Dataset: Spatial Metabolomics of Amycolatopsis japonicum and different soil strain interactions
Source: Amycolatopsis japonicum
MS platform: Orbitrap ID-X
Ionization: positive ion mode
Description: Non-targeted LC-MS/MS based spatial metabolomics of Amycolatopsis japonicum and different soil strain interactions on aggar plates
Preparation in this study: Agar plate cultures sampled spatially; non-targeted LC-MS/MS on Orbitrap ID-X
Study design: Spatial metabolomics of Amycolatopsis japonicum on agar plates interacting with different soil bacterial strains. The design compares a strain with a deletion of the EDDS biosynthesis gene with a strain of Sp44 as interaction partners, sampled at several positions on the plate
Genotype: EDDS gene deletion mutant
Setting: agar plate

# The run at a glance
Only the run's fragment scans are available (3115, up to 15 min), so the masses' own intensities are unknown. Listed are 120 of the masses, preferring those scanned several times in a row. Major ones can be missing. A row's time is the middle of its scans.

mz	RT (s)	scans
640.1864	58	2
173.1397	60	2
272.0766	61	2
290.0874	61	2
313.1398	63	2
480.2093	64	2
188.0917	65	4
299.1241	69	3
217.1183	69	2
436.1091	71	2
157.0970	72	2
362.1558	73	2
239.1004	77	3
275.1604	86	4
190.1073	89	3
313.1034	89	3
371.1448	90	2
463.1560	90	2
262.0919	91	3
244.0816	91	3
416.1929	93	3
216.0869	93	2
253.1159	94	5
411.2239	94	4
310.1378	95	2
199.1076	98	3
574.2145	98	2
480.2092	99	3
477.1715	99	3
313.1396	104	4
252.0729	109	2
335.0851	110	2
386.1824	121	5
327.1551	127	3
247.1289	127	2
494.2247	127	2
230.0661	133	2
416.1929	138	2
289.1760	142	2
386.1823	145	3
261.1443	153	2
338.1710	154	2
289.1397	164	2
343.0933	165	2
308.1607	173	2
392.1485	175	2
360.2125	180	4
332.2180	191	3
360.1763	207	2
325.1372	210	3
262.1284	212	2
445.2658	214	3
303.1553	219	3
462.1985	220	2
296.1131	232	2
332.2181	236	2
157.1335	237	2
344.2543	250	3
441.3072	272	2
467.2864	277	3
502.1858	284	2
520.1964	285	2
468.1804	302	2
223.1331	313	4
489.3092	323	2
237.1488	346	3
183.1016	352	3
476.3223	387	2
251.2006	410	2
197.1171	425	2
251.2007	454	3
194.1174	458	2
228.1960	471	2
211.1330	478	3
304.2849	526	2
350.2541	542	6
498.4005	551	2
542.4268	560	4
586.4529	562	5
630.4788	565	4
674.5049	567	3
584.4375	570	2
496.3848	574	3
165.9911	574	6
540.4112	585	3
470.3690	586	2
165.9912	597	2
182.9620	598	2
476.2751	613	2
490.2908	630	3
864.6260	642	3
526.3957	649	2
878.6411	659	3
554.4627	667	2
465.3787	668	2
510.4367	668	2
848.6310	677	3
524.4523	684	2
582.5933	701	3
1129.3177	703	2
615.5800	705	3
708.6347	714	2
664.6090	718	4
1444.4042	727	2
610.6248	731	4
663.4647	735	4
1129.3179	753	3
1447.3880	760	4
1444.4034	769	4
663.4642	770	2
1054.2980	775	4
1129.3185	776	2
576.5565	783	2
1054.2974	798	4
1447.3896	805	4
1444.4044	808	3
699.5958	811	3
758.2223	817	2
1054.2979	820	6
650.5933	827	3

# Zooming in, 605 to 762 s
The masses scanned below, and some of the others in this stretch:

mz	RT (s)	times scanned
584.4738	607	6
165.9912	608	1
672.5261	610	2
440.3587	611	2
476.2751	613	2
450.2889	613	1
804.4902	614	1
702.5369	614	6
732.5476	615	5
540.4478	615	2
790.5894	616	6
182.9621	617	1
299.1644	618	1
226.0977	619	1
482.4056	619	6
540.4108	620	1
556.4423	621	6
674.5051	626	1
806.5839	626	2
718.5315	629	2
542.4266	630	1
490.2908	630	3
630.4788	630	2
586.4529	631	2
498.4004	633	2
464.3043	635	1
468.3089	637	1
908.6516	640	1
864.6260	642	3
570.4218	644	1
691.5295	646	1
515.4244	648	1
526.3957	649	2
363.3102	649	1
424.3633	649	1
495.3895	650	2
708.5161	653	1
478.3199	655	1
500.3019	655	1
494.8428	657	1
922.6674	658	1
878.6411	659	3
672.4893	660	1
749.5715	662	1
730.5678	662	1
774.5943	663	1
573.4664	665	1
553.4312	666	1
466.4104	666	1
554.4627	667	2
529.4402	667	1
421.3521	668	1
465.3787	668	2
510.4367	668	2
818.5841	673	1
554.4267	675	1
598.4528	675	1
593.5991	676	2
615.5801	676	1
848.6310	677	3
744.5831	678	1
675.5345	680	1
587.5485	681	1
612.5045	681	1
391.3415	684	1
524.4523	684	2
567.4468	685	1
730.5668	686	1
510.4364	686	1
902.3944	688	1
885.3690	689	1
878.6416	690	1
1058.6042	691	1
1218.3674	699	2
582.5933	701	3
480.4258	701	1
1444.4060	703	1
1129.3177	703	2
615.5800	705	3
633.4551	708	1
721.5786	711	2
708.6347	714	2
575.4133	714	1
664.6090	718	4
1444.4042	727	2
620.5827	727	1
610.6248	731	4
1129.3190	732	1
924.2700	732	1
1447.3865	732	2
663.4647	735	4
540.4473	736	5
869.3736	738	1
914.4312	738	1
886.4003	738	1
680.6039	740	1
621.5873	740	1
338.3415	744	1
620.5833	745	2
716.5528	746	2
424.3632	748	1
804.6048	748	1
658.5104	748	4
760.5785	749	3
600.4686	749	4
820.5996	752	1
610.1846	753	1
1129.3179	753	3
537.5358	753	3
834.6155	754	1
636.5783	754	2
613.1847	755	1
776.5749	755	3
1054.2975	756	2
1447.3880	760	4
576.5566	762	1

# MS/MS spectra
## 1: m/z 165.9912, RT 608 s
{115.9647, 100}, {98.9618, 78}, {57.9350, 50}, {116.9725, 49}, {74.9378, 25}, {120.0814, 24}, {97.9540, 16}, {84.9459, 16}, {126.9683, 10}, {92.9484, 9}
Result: Likely inorganic or metal-containing ion.

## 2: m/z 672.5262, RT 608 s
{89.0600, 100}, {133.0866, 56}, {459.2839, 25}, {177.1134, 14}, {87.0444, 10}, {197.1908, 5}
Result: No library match. Formula: undetermined. Fragments with one fitting formula: 89.0600 C4H9O2+, 87.0444 C4H7O2+. Often a marker: 89.0600 (polyethylene glycol unit); isomers are possible.

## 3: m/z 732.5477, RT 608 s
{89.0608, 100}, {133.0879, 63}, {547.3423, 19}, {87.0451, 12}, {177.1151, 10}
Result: Tentative composition C36H78NO13+. A better scan would help confirm this.

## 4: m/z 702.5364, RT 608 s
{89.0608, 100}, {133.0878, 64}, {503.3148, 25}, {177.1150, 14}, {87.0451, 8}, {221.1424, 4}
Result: Tentative composition C35H76NO12+.

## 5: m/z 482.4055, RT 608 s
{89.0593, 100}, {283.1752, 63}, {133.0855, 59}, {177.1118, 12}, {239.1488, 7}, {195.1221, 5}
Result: Ion C25H56NO7+, likely [M+NH4]+ of C25H52O7; structure open. Class: Organooxygen compounds.
Annotated peaks:
283.1752: C12H27O7+
239.1488: C10H23O6+
195.1221: C8H19O5+
Ranked candidates for C25H52O7 [M+NH4]+:
0.27 CCCCCCCCCCCCCOCCOCCOCCOCCOCCOCCO
0.08 CCCCCCCCCCCC(C)OCCOCCOCCOCCOCCOCCO (in silico)
0.65 not listed

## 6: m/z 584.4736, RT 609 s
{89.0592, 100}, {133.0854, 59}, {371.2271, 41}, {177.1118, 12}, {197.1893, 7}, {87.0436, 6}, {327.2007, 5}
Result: Tentatively CCCCCCCCCCCCCCOCCOCCOCCOCCOCCOCCOCCOCCO or a related isomer (C30H62O9, [M+NH4]+). Class: Organooxygen compounds.
Annotated peaks:
371.2271: C16H35O9+
327.2007: C14H31O8+
197.1893: C13H25O+
177.1118: C8H17O4+
133.0854: C6H13O3+
89.0592: C4H9O2+
87.0436: C4H7O2+

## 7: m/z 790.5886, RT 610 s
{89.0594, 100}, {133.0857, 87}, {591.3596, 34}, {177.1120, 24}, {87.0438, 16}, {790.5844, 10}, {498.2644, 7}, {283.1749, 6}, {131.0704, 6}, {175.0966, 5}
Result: Ion C39H84NO14+, likely [M+NH4]+ of C39H80O14; structure open. Class: Organooxygen compounds.
Annotated peaks:
790.5844: C39H84NO14+ (precursor)
591.3596: C26H55O14+
283.1749: C12H27O7+
177.1120: C8H17O4+
175.0966: C8H15O4+
133.0857: C6H13O3+
131.0704: C6H11O3+
89.0594: C4H9O2+
87.0438: C4H7O2+

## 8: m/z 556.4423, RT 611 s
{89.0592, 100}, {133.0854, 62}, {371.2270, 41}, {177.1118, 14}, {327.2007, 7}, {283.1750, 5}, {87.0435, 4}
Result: Likely Octaethylene glycol monododecyl ether, CCCCCCCCCCCCOCCOCCOCCOCCOCCOCCOCCOCCO or a close isomer (C28H58O9, [M+NH4]+). Class: Organooxygen compounds.
Annotated peaks:
371.2270: C16H35O9+
327.2007: C14H31O8+
283.1750: C12H27O7+
177.1118: C8H17O4+
133.0854: C6H13O3+
89.0592: C4H9O2+
87.0435: C4H7O2+

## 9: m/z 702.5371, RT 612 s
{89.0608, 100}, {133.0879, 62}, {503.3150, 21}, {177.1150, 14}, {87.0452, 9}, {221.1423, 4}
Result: Tentative composition C35H76NO12+.

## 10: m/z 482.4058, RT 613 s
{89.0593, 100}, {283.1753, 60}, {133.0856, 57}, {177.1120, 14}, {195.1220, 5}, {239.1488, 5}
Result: Ion C25H56NO7+, likely [M+NH4]+ of C25H52O7; structure open. Class: Organooxygen compounds.
Annotated peaks:
283.1753: C12H27O7+
239.1488: C10H23O6+
195.1220: C8H19O5+
Ranked candidates for C25H52O7 [M+NH4]+:
0.27 CCCCCCCCCCCCCOCCOCCOCCOCCOCCOCCO
0.08 CCCCCCCCCCCC(C)OCCOCCOCCOCCOCCOCCO (in silico)
0.65 not listed

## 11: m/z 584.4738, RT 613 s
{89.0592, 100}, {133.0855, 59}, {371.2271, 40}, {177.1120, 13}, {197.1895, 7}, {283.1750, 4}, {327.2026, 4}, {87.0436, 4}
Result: Tentatively CCCCCCCCCCCCCCOCCOCCOCCOCCOCCOCCOCCOCCO or a related isomer (C30H62O9, [M+NH4]+). Class: Organooxygen compounds.
Annotated peaks:
371.2271: C16H35O9+
283.1750: C12H27O7+
197.1895: C13H25O+
177.1120: C8H17O4+
133.0855: C6H13O3+
89.0592: C4H9O2+
87.0436: C4H7O2+

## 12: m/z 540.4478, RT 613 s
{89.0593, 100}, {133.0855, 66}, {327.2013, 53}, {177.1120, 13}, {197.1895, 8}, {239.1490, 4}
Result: Tentatively CCCCCCCCCCCCCCOCCOCCOCCOCCOCCOCCOCCO or a related isomer (C28H58O8, [M+NH4]+). Class: Organooxygen compounds.
Annotated peaks:
327.2013: C14H31O8+
239.1490: C10H23O6+
197.1895: C13H25O+

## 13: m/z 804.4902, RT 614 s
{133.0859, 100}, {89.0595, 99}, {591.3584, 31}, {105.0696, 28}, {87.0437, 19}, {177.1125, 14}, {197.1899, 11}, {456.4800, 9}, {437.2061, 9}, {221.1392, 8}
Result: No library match. Formula: undetermined. Fragments with one fitting formula: 133.0859 C6H13O3+, 105.0696 C8H9+, 89.0595 C4H9O2+, 87.0437 C4H7O2+. Often a marker: 133.0859 (polyethylene glycol unit), 89.0595 (polyethylene glycol unit); isomers are possible.

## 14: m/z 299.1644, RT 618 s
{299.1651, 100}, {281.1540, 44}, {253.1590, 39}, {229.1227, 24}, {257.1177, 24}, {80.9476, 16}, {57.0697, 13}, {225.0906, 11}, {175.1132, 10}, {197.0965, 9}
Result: Composition C19H23O3+; not identified further.
Annotated peaks:
299.1651: C19H23O3+ (precursor)
281.1540: C19H21O2+ (H2O lost)
257.1177: C16H17O3+ (C3H6 lost)
253.1590: C18H21O+ (CH2O2 lost)
229.1227: C15H17O2+ (C4H6O lost)
225.0906: C15H13O2+ (C4H10O lost)
197.0965: C14H13O+
57.0697: C4H9+

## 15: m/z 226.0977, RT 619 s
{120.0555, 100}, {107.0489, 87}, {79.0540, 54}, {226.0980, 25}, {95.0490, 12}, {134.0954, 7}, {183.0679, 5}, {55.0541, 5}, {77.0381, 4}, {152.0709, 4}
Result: Likely Drometrizole, Cc1ccc(O)c(-n2nc3ccccc3n2)c1 (C13H11N3O, [M+H]+). Class: Azoles.
Annotated peaks:
226.0980: C13H12N3O+ (precursor)
120.0555: C6H6N3+ (piece *n1nc2ccccc2n1)
107.0489: C7H7O+ (piece *c1cc(C)ccc1O)
95.0490: C6H7O+
79.0540: C6H7+
77.0381: C6H5+ phenyl
55.0541: C4H7+
Ranked candidates for C13H11N3O [M+H]+:
0.85 Drometrizole, Cc1ccc(O)c(-n2nc3ccccc3n2)c1
0.04 3-(benzotriazol-2-yl)-4-methylphenol, Cc1ccc(O)cc1-n1nc2ccccc2n1
0.11 not listed

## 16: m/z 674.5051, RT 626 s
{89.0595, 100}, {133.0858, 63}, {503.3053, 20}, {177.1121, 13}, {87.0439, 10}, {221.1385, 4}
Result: Tentative composition C33H72NO12+.
Annotated peaks:
503.3053: C22H47O12+
221.1385: C10H21O5+
177.1121: C8H17O4+
133.0858: C6H13O3+
89.0595: C4H9O2+
87.0439: C4H7O2+
Ranked candidates for C33H68O12 [M+NH4]+:
0.24 CCCCCCCCCCCOCCOCCOCCOCCOCCOCCOCCOCCOCCOCCOCCO
0.76 not listed

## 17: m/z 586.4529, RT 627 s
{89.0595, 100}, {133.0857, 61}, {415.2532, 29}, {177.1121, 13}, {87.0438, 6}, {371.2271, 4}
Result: Ion C29H64NO10+, likely [M+NH4]+ of C29H60O10; structure open. Class: Organooxygen compounds.
Annotated peaks:
415.2532: C18H39O10+
371.2271: C16H35O9+
177.1121: C8H17O4+
133.0857: C6H13O3+
89.0595: C4H9O2+
87.0438: C4H7O2+
Ranked candidates for C29H60O10 [M+NH4]+:
0.17 CCCCCCCCCCCOCCOCCOCCOCCOCCOCCOCCOCCOCCO
0.05 CCCCCCCCCC(C)OCCOCCOCCOCCOCCOCCOCCOCCOCCO (in silico)
0.78 not listed

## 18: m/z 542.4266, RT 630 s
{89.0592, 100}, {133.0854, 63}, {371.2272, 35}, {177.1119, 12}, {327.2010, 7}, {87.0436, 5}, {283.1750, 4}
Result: Ion C27H60NO9+, likely [M+NH4]+ of C27H56O9; structure open. Class: Organooxygen compounds.
Annotated peaks:
371.2272: C16H35O9+
327.2010: C14H31O8+
283.1750: C12H27O7+
177.1119: C8H17O4+
133.0854: C6H13O3+
89.0592: C4H9O2+
87.0436: C4H7O2+
Ranked candidates for C27H56O9 [M+NH4]+:
0.18 CCCCCCCCCCCOCCOCCOCCOCCOCCOCCOCCOCCO
0.10 CCCCCCCCCC(C)OCCOCCOCCOCCOCCOCCOCCOCCO (in silico)
0.04 CCCCCCCCC(CC)OCCOCCOCCOCCOCCOCCOCCOCCO (in silico)
0.68 not listed

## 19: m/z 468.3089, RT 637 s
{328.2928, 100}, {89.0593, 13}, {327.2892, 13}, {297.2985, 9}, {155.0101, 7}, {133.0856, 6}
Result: Composition C22H47NO7P+; not identified further.

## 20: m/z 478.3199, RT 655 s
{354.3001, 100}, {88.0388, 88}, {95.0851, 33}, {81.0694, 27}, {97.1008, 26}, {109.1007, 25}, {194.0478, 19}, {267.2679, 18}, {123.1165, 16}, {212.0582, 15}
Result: Ion C24H48NO6S+, likely [M+H]+ of C24H47NO6S; structure open. Class: Carboxylic acids and derivatives.
Annotated peaks:
354.3001: C21H40NO3+
267.2679: C18H35O+
212.0582: C6H14NO5S+
194.0478: C6H12NO4S+
123.1165: C9H15+
109.1007: C8H13+
97.1008: C7H13+
95.0851: C7H11+
88.0388: C3H6NO2+
81.0694: C6H9+

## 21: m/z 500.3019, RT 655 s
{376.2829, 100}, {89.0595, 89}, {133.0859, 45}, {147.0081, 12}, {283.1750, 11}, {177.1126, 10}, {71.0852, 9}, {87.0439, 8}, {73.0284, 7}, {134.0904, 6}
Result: Elutes with scan 20, and together they fit one molecule, C24H47NO6S, as [M+H]+ there and [M+Na]+ here. That would make the ion C24H47NNaO6S+.
Annotated peaks:
87.0439: C4H7O2+
73.0284: C3H5O2+
71.0852: C5H11+

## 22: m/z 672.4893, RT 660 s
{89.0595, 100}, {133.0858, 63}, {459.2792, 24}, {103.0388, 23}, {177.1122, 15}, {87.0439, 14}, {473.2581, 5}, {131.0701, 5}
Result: Ion C33H70NO12+, likely [M+NH4]+ of C33H66O12; structure open. Class: Carboxylic acids and derivatives.
Annotated peaks:
473.2581: C20H41O12+
459.2792: C20H43O11+
177.1122: C8H17O4+
133.0858: C6H13O3+
131.0701: C6H11O3+
103.0388: C4H7O3+
89.0595: C4H9O2+
87.0439: C4H7O2+

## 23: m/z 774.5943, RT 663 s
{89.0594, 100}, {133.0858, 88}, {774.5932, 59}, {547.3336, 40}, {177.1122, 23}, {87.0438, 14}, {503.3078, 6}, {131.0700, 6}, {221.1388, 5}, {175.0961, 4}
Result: Ion C39H84NO13+, likely [M+NH4]+ of C39H80O13; structure open. Class: Organooxygen compounds.
Annotated peaks:
774.5932: C39H84NO13+ (precursor)
547.3336: C24H51O13+
221.1388: C10H21O5+
177.1122: C8H17O4+
175.0961: C8H15O4+
133.0858: C6H13O3+
131.0700: C6H11O3+
89.0594: C4H9O2+
87.0438: C4H7O2+
Ranked candidates for C39H80O13 [M+NH4]+:
0.49 CCCCCCCCCCCCCCCOCCOCCOCCOCCOCCOCCOCCOCCOCCOCCOCCOCCO
0.51 not listed

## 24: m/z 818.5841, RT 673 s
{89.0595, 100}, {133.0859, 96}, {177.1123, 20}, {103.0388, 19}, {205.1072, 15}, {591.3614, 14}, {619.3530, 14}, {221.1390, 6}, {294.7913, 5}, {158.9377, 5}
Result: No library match. Formula: undetermined. Fragments with one fitting formula: 133.0859 C6H13O3+, 103.0388 C4H7O3+, 89.0595 C4H9O2+. Often a marker: 133.0859 (polyethylene glycol unit), 89.0595 (polyethylene glycol unit); isomers are possible.

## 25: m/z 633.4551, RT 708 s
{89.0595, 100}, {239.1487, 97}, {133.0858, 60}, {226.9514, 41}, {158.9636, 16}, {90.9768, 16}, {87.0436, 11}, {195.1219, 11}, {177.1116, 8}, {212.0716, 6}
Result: Ion C32H66NaO10+, likely [M+Na]+ of C32H66O10; structure open. Class: Organooxygen compounds. This ion alone may not settle the call.
Annotated peaks:
239.1487: C10H23O6+
195.1219: C8H19O5+
177.1116: C8H17O4+
133.0858: C6H13O3+
89.0595: C4H9O2+
87.0436: C4H7O2+

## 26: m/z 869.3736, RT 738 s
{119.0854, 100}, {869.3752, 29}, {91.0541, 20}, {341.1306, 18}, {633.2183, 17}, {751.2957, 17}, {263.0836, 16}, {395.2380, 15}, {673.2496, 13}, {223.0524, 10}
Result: Ion C53H59O7P2+, likely [M+H]+ of C53H58O7P2; structure open.
Annotated peaks:
869.3752: C53H59O7P2+ (precursor)
673.2496: C45H38O4P+
633.2183: C42H34O4P+
341.1306: C20H22O3P+
263.0836: C14H16O3P+
223.0524: C11H12O3P+
119.0854: C9H11+
91.0541: C7H7+
Ranked candidates for C53H58O7P2 [M+H]+:
0.15 CC(C)(c1ccccc1)c1ccc(OP2OCC3(CO2)COP(=O)(Oc2ccc(C(C)(C)c4ccccc4)cc2C(C)(C)c2ccccc2)OC3)c(C(C)(C)c2ccccc2)c1 (in silico)
0.85 not listed

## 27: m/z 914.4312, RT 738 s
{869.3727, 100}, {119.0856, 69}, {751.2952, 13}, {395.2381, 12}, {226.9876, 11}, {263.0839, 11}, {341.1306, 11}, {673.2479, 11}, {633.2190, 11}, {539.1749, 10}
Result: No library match. Formula: undetermined. Neutral losses: C2H7N to 869.3727. Fragments with one fitting formula: 119.0856 C9H11+.

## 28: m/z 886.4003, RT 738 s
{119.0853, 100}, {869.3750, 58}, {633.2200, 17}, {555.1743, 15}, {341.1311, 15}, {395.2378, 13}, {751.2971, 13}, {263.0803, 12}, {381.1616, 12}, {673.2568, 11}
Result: Appears at about the same time as scan 26, and together they fit one molecule, C53H58O7P2, as [M+H]+ there and [M+NH4]+ here. The ion is then C53H62NO7P2+.
Annotated peaks:
751.2971: C47H47NO4P2+•
633.2200: C42H34O4P+
381.1616: C23H26O3P+
341.1311: C27H17+
263.0803: C7H21O6P2+
119.0853: C9H11+
Ranked candidates for C53H58O7P2 [M+NH4]+:
0.12 CC(C)(c1ccccc1)c1ccc(OP2OCC3(CO2)COP(=O)(Oc2ccc(C(C)(C)c4ccccc4)cc2C(C)(C)c2ccccc2)OC3)c(C(C)(C)c2ccccc2)c1 (in silico)
0.05 CC(C)(c1ccccc1)c1ccc(OP2(=O)OCC3(CO2)COP(=O)(c2ccc(C(C)(C)c4ccccc4)cc2C(C)(C)c2ccccc2)OC3)c(C(C)(C)c2ccccc2)c1 (in silico)
0.83 not listed

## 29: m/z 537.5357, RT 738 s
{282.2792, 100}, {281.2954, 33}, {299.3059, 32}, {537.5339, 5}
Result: Likely N-[2-(hexadecanoylamino)ethyl]hexadecanamide, CCCCCCCCCCCCCCCC(=O)NCCNC(=O)CCCCCCCCCCCCCCC or a close isomer (C34H68N2O2, [M+H]+). Class: Fatty Acyls.
Annotated peaks:
537.5339: C34H69N2O2+ (precursor)
299.3059: C18H39N2O+
282.2792: C18H36NO+
281.2954: C18H37N2+

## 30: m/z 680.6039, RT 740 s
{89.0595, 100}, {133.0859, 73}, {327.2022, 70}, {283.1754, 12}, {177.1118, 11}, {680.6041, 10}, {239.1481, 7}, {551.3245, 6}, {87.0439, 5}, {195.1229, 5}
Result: Ion C38H82NO8+, likely [M+NH4]+ of C38H78O8; structure open.
Annotated peaks:
680.6041: C38H82NO8+ (precursor)
283.1754: C12H27O7+
239.1481: C10H23O6+
195.1229: C8H19O5+
87.0439: C4H7O2+
Ranked candidates for C38H78O8 [M+NH4]+:
0.17 CCCCCCCCCCCCCCCCCCCCCCCCOCCOCCOCCOCCOCCOCCOCCO (in silico)
0.83 not listed

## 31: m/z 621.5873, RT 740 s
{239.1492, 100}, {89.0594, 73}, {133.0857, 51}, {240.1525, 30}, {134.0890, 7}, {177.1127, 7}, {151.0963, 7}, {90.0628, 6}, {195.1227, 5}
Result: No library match. Formula: undetermined. Fragments with one fitting formula: 151.0963 C6H15O4+, 133.0857 C6H13O3+, 89.0594 C4H9O2+. Often a marker: 133.0857 (polyethylene glycol unit), 89.0594 (polyethylene glycol unit); isomers are possible.

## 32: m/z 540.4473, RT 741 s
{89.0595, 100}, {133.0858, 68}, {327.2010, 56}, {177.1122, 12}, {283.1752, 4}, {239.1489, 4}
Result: Tentatively CCCCCCCCCCCCCCOCCOCCOCCOCCOCCOCCOCCO or a related isomer (C28H58O8, [M+NH4]+).
Annotated peaks:
327.2010: C14H31O8+
283.1752: C12H27O7+
239.1489: C10H23O6+

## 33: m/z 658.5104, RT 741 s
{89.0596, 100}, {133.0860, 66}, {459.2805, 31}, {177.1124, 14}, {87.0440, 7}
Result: Ion C33H72NO11+, likely [M+NH4]+ of C33H68O11; structure open.
Annotated peaks:
459.2805: C20H43O11+
177.1124: C8H17O4+
133.0860: C6H13O3+
89.0596: C4H9O2+
87.0440: C4H7O2+
Ranked candidates for C33H68O11 [M+NH4]+:
0.23 C13-Alcohol-10-ethoxylate, CCCCCCCCCCCCCOCCOCCOCCOCCOCCOCCOCCOCCOCCOCCO
0.20 CCCCCCCCCCCC(C)OCCOCCOCCOCCOCCOCCOCCOCCOCCOCCO
0.05 CC(C)CCCCCCCCCCOCCOCCOCCOCCOCCOCCOCCOCCOCCOCCO
0.52 not listed

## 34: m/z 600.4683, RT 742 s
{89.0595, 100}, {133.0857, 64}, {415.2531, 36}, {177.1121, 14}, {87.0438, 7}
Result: Likely Polidocanol, CCCCCCCCCCCCOCCOCCOCCOCCOCCOCCOCCOCCOCCO or a close isomer (C30H62O10, [M+NH4]+). Class: Organooxygen compounds.
Annotated peaks:
415.2531: C18H39O10+
177.1121: C8H17O4+
133.0857: C6H13O3+
89.0595: C4H9O2+
87.0438: C4H7O2+

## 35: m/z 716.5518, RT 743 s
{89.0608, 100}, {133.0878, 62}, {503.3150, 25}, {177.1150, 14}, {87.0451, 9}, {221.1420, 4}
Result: Tentative composition C36H78NO12+. A better scan would help confirm this.

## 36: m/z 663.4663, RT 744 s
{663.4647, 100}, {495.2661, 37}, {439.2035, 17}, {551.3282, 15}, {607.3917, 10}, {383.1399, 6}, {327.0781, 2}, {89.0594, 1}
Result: Tentative composition C33H68NaO11+. This ion alone may not settle the call.

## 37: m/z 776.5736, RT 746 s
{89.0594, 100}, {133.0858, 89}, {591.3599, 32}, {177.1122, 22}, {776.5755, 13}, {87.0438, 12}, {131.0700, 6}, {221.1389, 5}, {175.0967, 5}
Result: Tentative composition C38H82NO14+. Class: Organooxygen compounds.
Annotated peaks:
776.5755: C38H82NO14+ (precursor)
221.1389: C10H21O5+
177.1122: C8H17O4+
175.0967: C8H15O4+
133.0858: C6H13O3+
131.0700: C6H11O3+
89.0594: C4H9O2+
87.0438: C4H7O2+
Ranked candidates for C38H78O14 [M+NH4]+:
0.42 CCCCCCCCCCCCOCCOCCOCCOCCOCCOCCOCCOCCOCCOCCOCCOCCOCCO
0.58 not listed

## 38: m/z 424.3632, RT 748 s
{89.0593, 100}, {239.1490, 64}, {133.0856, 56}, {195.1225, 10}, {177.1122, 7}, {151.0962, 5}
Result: Likely Laureth-5, CCCCCCCCCCCCOCCOCCOCCOCCOCCO or a close isomer (C22H46O6, [M+NH4]+). Class: Organooxygen compounds.
Annotated peaks:
239.1490: C10H23O6+
195.1225: C8H19O5+
151.0962: C6H15O4+
Ranked candidates for C22H46O6 [M+NH4]+:
0.49 Laureth-5, CCCCCCCCCCCCOCCOCCOCCOCCOCCO
0.17 CCCCCCCCCCC(C)OCCOCCOCCOCCOCCO
0.09 CCCCCCCCCC(CC)OCCOCCOCCOCCOCCO
0.04 CCCCCCCC(CCCC)OCCOCCOCCOCCOCCO
0.21 not listed

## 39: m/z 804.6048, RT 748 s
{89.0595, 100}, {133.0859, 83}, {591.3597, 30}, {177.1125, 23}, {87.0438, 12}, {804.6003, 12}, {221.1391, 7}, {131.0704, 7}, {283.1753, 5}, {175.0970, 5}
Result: Tentative composition C40H86NO14+. Class: Organooxygen compounds.
Annotated peaks:
804.6003: C40H86NO14+ (precursor)
591.3597: C26H55O14+
283.1753: C12H27O7+
177.1125: C8H17O4+
175.0970: C8H15O4+
133.0859: C6H13O3+
131.0704: C6H11O3+
89.0595: C4H9O2+
87.0438: C4H7O2+
Ranked candidates for C40H82O14 [M+NH4]+:
0.42 CCCCCCCCCCCCCCOCCOCCOCCOCCOCCOCCOCCOCCOCCOCCOCCOCCOCCO
0.58 not listed

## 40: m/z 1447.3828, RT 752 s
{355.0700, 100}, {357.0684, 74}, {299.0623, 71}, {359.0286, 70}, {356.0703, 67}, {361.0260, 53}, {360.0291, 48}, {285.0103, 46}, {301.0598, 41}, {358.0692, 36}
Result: Likely siloxane background ion.

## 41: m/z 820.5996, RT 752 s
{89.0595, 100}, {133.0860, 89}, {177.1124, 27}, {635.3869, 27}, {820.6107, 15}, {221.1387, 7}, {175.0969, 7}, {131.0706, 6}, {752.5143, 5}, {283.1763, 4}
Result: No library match. Formula: undetermined. Fragments with one fitting formula: 133.0860 C6H13O3+, 131.0706 C6H11O3+, 89.0595 C4H9O2+. Often a marker: 133.0860 (polyethylene glycol unit), 89.0595 (polyethylene glycol unit); isomers are possible.

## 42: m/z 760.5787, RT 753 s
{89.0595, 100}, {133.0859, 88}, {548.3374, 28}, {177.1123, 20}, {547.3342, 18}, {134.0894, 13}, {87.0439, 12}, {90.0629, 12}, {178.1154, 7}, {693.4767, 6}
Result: Ion C38H82NO13+, likely [M+NH4]+ of C38H78O13; structure open.
Annotated peaks:
177.1123: C8H17O4+
133.0859: C6H13O3+
89.0595: C4H9O2+
87.0439: C4H7O2+
Ranked candidates for C38H78O13 [M+NH4]+:
0.52 CCCCCCCCCCCCCCOCCOCCOCCOCCOCCOCCOCCOCCOCCOCCOCCOCCO
0.48 not listed

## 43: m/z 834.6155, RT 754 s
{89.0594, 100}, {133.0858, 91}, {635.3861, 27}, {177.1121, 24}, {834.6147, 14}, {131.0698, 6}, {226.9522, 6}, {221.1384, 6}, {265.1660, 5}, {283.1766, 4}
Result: Tentative composition C41H88NO15+. A better scan would help confirm this.
Annotated peaks:
834.6147: C41H88NO15+ (precursor)
635.3861: C28H59O15+
221.1384: C10H21O5+
177.1121: C8H17O4+
133.0858: C6H13O3+
131.0698: C6H11O3+
89.0594: C4H9O2+
Ranked candidates for C41H84O15 [M+NH4]+:
0.29 CCCCCCCCCCCCCOCCOCCOCCOCCOCCOCCOCCOCCOCCOCCOCCOCCOCCOCCO
0.71 not listed

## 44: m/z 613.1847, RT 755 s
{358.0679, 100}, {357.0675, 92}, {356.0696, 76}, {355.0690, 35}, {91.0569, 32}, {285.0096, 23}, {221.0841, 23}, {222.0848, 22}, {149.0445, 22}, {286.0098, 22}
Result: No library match. Formula: undetermined. Fragments with one fitting formula: 149.0445 C5H9O5+.

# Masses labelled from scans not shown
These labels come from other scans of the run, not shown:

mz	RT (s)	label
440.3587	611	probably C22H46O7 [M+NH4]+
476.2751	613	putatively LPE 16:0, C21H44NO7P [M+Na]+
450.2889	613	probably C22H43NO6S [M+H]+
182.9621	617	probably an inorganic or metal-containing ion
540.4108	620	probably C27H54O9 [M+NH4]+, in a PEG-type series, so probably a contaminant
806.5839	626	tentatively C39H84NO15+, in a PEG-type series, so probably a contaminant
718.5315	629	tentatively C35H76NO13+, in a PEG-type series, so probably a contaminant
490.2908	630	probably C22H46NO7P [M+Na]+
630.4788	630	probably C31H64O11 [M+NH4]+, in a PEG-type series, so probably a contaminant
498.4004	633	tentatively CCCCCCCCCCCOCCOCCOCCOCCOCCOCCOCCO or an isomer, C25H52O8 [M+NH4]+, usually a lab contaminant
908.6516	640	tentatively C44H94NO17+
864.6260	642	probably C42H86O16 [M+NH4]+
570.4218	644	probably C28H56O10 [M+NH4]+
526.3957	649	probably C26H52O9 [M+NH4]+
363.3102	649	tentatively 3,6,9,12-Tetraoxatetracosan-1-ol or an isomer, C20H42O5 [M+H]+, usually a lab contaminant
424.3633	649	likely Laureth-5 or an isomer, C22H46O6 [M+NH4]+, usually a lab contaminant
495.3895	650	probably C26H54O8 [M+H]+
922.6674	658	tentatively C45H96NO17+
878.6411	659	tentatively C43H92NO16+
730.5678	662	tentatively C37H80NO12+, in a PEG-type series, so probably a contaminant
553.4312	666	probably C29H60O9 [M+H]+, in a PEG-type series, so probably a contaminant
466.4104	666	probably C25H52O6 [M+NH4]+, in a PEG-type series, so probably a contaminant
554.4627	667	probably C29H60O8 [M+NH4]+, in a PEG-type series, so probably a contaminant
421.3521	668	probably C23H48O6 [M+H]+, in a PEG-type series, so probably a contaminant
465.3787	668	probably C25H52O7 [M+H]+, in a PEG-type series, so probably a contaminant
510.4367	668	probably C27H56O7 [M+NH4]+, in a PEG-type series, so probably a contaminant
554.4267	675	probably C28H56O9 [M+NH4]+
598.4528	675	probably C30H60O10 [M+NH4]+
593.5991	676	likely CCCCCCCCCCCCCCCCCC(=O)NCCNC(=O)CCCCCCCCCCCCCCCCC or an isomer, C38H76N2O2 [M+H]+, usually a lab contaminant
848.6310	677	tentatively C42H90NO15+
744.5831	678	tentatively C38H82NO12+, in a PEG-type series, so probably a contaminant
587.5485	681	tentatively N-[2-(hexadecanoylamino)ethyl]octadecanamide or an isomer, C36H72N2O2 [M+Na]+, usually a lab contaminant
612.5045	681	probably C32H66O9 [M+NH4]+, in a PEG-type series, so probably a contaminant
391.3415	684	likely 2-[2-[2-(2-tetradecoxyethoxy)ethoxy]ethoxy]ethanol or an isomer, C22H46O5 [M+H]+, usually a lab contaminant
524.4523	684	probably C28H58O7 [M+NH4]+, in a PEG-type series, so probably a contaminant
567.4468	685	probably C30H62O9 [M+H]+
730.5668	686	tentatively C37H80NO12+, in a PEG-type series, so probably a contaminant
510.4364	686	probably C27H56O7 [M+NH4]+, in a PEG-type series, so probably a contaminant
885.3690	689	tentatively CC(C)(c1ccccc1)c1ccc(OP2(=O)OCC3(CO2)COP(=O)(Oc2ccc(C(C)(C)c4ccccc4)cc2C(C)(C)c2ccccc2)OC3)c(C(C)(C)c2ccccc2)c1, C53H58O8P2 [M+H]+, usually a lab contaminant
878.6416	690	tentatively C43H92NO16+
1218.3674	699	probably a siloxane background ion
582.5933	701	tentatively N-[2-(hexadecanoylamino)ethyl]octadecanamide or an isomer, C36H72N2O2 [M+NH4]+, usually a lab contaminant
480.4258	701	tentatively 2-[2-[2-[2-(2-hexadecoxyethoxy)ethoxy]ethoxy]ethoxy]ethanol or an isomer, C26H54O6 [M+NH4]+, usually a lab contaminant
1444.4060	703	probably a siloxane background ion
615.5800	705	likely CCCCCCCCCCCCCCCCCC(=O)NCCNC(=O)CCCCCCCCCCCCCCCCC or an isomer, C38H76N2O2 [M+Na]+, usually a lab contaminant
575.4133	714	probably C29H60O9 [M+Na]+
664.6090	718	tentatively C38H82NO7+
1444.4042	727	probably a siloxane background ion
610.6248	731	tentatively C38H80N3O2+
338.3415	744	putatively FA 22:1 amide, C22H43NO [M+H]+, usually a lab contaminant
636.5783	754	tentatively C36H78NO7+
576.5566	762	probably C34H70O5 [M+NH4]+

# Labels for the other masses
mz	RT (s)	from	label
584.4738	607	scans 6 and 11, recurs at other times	tentatively CCCCCCCCCCCCCCOCCOCCOCCOCCOCCOCCOCCOCCO or an isomer, C30H62O9 [M+NH4]+, usually a lab contaminant (perhaps background, or a peak's tail)
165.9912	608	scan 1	probably an inorganic or metal-containing ion
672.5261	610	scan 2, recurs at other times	unassigned (perhaps background, or a peak's tail)
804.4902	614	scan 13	unassigned
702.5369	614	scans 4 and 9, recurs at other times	tentatively C35H76NO12+ (perhaps background, or a peak's tail)
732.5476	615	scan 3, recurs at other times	tentatively C36H78NO13+ (perhaps background, or a peak's tail)
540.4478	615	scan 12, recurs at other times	tentatively CCCCCCCCCCCCCCOCCOCCOCCOCCOCCOCCOCCO or an isomer, C28H58O8 [M+NH4]+, usually a lab contaminant (perhaps background, or a peak's tail)
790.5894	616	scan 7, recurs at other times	probably C39H80O14 [M+NH4]+ (perhaps background, or a peak's tail)
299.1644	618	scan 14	C19H23O3+
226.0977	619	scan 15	likely Drometrizole, C13H11N3O [M+H]+, usually a lab contaminant
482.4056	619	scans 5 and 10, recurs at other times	probably C25H52O7 [M+NH4]+ (perhaps background, or a peak's tail)
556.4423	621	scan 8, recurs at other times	likely Octaethylene glycol monododecyl ether or an isomer, C28H58O9 [M+NH4]+, usually a lab contaminant (perhaps background, or a peak's tail)
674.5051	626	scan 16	tentatively C33H72NO12+, in a PEG-type series, so probably a contaminant
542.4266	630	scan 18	probably C27H56O9 [M+NH4]+, in a PEG-type series, so probably a contaminant
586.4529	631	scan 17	probably C29H60O10 [M+NH4]+, in a PEG-type series, so probably a contaminant
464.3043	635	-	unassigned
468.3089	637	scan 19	probably C22H47NO7P+
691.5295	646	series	probably a PEG-type polymer or detergent, one of a series with steps of C2H4O
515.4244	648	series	probably a PEG-type polymer or detergent, one of a series with steps of C2H4O
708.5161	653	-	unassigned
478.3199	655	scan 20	probably C24H47NO6S [M+H]+
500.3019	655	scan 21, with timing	probably [M+Na]+ of the molecule that gives 478.3199 (C24H47NO6S)
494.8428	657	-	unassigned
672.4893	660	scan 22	probably C33H66O12 [M+NH4]+
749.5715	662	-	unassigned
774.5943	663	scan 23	probably C39H80O13 [M+NH4]+, in a PEG-type series, so probably a contaminant
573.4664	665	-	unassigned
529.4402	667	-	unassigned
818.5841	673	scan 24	unassigned
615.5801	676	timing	probably [M+Na]+ of the molecule that gives 593.5991 (C38H76N2O2), usually a lab contaminant
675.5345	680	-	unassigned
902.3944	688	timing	probably [M+NH4]+ of the molecule that gives 885.3690 (C53H58O8P2), usually a lab contaminant
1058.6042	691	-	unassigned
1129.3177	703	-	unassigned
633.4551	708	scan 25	probably C32H66O10 [M+Na]+
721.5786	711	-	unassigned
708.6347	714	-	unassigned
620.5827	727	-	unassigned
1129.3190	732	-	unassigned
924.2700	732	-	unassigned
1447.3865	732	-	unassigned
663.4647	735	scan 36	tentatively C33H68NaO11+
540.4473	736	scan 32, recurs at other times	tentatively CCCCCCCCCCCCCCOCCOCCOCCOCCOCCOCCOCCO or an isomer, C28H58O8 [M+NH4]+, usually a lab contaminant (perhaps background, or a peak's tail)
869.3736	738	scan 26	probably C53H58O7P2 [M+H]+
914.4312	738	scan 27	unassigned
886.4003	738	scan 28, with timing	probably [M+NH4]+ of the molecule that gives 869.3736 (C53H58O7P2)
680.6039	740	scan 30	probably C38H78O8 [M+NH4]+
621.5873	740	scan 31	unassigned
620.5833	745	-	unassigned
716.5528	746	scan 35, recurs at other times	tentatively C36H78NO12+ (perhaps background, or a peak's tail)
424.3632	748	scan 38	likely Laureth-5 or an isomer, C22H46O6 [M+NH4]+, usually a lab contaminant
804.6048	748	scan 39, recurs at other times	tentatively C40H86NO14+ (perhaps background, or a peak's tail)
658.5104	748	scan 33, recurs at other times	probably C33H68O11 [M+NH4]+ (perhaps background, or a peak's tail)
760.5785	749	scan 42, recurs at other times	probably C38H78O13 [M+NH4]+ (perhaps background, or a peak's tail)
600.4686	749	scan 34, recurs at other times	likely Polidocanol or an isomer, C30H62O10 [M+NH4]+, usually a lab contaminant (perhaps background, or a peak's tail)
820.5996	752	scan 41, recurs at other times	unassigned (perhaps background, or a peak's tail)
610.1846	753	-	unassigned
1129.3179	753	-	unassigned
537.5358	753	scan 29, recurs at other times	likely N-[2-(hexadecanoylamino)ethyl]hexadecanamide or an isomer, C34H68N2O2 [M+H]+, usually a lab contaminant (perhaps background, or a peak's tail)
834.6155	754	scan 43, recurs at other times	tentatively C41H88NO15+ (perhaps background, or a peak's tail)
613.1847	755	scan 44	unassigned
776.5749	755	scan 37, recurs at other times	tentatively C38H82NO14+ (perhaps background, or a peak's tail)
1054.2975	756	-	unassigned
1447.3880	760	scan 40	probably a siloxane background ion

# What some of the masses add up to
- At 655 s, 2 masses probably come from one molecule, C24H47NO6S: 478.3199 [M+H]+ and 500.3019 [M+Na]+.
- At 676 s, 2 masses probably come from one molecule, likely CCCCCCCCCCCCCCCCCC(=O)NCCNC(=O)CCCCCCCCCCCCCCCCC or an isomer (C38H76N2O2), usually a lab contaminant: 593.5991 [M+H]+ and 615.5801 [M+Na]+.
- At 689 s, 2 masses probably come from one molecule, tentatively CC(C)(c1ccccc1)c1ccc(OP2(=O)OCC3(CO2)COP(=O)(Oc2ccc(C(C)(C)c4ccccc4)cc2C(C)(C)c2ccccc2)OC3)c(C(C)(C)c2ccccc2)c1 (C53H58O8P2), usually a lab contaminant: 885.3690 [M+H]+ and 902.3944 [M+NH4]+.
- At 738 s, 2 masses probably come from one molecule, C53H58O7P2: 869.3736 [M+H]+ and 886.4003 [M+NH4]+.